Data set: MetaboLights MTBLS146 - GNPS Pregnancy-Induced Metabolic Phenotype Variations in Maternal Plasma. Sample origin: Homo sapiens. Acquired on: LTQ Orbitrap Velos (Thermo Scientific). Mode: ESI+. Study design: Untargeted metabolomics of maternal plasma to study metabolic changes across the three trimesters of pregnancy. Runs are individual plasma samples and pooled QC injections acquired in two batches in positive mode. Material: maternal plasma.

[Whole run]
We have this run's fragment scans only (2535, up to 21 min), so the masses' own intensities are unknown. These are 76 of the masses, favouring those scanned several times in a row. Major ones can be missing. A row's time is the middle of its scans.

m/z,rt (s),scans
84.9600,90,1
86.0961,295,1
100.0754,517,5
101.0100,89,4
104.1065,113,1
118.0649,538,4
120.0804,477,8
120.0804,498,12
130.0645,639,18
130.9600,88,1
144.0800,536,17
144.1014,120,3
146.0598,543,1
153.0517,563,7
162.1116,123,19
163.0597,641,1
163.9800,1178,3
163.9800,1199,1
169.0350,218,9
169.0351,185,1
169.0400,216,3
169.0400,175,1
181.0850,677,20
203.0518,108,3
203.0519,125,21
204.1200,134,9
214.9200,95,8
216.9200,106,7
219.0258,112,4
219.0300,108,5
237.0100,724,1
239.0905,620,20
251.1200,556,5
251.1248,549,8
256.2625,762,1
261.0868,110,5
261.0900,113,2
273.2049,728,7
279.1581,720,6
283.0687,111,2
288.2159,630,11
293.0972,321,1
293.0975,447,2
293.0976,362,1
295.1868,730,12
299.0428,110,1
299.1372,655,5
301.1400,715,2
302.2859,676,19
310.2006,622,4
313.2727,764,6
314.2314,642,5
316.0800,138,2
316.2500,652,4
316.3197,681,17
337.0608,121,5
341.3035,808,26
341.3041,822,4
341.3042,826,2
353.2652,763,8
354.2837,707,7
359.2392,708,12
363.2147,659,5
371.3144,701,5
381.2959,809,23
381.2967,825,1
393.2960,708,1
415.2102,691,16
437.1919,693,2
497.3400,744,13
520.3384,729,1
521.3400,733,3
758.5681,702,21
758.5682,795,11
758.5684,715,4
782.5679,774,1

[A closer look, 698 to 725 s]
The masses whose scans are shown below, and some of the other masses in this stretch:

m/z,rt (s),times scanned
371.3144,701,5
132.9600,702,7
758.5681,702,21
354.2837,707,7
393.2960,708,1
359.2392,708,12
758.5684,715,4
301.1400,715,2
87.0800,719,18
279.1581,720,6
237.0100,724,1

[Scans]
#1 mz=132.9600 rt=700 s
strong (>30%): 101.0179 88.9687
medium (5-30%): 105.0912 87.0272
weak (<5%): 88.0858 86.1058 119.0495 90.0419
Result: Likely inorganic or metal-containing ion. This scan alone may not settle the call. Estimated probability 0.78.

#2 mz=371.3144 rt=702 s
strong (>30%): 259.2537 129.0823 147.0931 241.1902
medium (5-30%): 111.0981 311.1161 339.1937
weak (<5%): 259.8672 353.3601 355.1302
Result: Tentative composition C22H43O4+. This scan alone may not settle the call. Some main peaks are unassigned, so the spectrum may be mixed.

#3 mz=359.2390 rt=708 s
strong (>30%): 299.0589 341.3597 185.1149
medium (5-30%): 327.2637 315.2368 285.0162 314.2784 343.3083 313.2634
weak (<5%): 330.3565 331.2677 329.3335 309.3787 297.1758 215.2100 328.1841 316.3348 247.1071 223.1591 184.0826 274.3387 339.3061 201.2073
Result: Likely siloxane background ion. This scan alone may not settle the call. Estimated probability 0.93.

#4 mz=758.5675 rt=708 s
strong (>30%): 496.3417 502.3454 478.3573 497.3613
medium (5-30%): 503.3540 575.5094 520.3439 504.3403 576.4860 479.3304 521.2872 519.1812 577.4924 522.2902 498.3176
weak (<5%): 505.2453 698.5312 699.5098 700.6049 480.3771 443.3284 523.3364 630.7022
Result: Tentative composition C42H81NO8P+. This scan alone may not settle the call. Estimated probability 0.63.
Assigned peaks:
  496.3417 C24H51NO7P+
  497.3613 C25H54O7P+
  498.3176 C23H49NO8P+
  502.3454 C23H53NO8P+
  504.3403 C26H51NO6P+
  520.3439 C26H51NO7P+

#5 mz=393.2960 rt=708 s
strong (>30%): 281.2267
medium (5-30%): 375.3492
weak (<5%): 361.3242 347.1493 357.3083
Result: Tentative composition C22H42NaO4+. This ion alone may not settle the call.

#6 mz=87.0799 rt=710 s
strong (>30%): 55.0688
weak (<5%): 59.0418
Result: Ion formula C5H11O+; adduct and structure open. This scan alone may not settle the call. Some main peaks are unassigned, so the spectrum may be mixed.

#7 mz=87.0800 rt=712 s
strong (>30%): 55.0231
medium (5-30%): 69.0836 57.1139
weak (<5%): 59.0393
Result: Tentative composition C5H11O+. This scan alone may not settle the call. Some main peaks are unassigned, so the spectrum may be mixed.

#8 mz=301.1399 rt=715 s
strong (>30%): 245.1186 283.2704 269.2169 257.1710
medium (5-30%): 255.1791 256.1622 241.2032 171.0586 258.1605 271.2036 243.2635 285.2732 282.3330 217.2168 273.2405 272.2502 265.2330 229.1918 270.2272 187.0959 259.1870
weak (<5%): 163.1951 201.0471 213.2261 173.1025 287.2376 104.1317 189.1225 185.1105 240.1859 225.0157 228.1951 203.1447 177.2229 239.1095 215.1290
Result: Tentative composition C16H22NaO4+. This ion alone may not settle the call. Some main peaks are unassigned, so the spectrum may be mixed.

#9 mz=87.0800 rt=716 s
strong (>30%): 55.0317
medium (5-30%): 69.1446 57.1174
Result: Ion formula C5H11O+; adduct and structure open. This scan alone may not settle the call. Some main peaks are unassigned, so the spectrum may be mixed.

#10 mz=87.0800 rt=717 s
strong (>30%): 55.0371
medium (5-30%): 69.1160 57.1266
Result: Tentative composition C5H11O+. This scan alone may not settle the call. Some main peaks are unassigned, so the spectrum may be mixed.

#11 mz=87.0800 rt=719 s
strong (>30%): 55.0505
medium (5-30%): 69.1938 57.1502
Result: Ion formula C5H11O+; adduct and structure open. This scan alone may not settle the call. Some main peaks are unassigned, so the spectrum may be mixed.

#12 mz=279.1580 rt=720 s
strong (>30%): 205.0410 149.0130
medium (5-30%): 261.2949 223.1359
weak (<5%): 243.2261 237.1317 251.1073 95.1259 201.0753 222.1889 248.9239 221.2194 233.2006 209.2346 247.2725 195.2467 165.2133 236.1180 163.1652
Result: Tentative composition C16H23O4+. This scan alone may not settle the call. Some main peaks are unassigned, so the spectrum may be mixed.

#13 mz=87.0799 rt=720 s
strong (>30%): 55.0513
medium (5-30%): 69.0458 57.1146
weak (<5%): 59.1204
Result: Ion formula C5H11O+; adduct and structure open. This scan alone may not settle the call. Some main peaks are unassigned, so the spectrum may be mixed.

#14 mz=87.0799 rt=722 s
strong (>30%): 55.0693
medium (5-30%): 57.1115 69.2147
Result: Ion formula C5H11O+; adduct and structure open. This scan alone may not settle the call. Some main peaks are unassigned, so the spectrum may be mixed.

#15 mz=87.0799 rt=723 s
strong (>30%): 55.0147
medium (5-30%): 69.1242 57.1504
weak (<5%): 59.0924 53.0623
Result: Tentative composition C5H11O+. This scan alone may not settle the call. Some main peaks are unassigned, so the spectrum may be mixed.

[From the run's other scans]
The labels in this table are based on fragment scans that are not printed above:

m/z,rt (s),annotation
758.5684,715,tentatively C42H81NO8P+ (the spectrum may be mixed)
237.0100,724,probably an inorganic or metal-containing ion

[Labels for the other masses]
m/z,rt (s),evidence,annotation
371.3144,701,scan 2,tentatively C22H43O4+ (the spectrum may be mixed)
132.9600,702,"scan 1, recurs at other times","probably an inorganic or metal-containing ion (perhaps background, or a peak's tail)"
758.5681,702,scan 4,tentatively C42H81NO8P+
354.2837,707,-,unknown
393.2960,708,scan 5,tentatively C22H42NaO4+
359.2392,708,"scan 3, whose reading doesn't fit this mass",unknown
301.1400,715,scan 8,tentatively C16H22NaO4+ (the spectrum may be mixed)
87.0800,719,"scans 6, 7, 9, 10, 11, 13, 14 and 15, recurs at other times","probably C5H11O+ (the spectrum may be mixed) (perhaps background, or a peak's tail)"
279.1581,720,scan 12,tentatively C16H23O4+ (the spectrum may be mixed)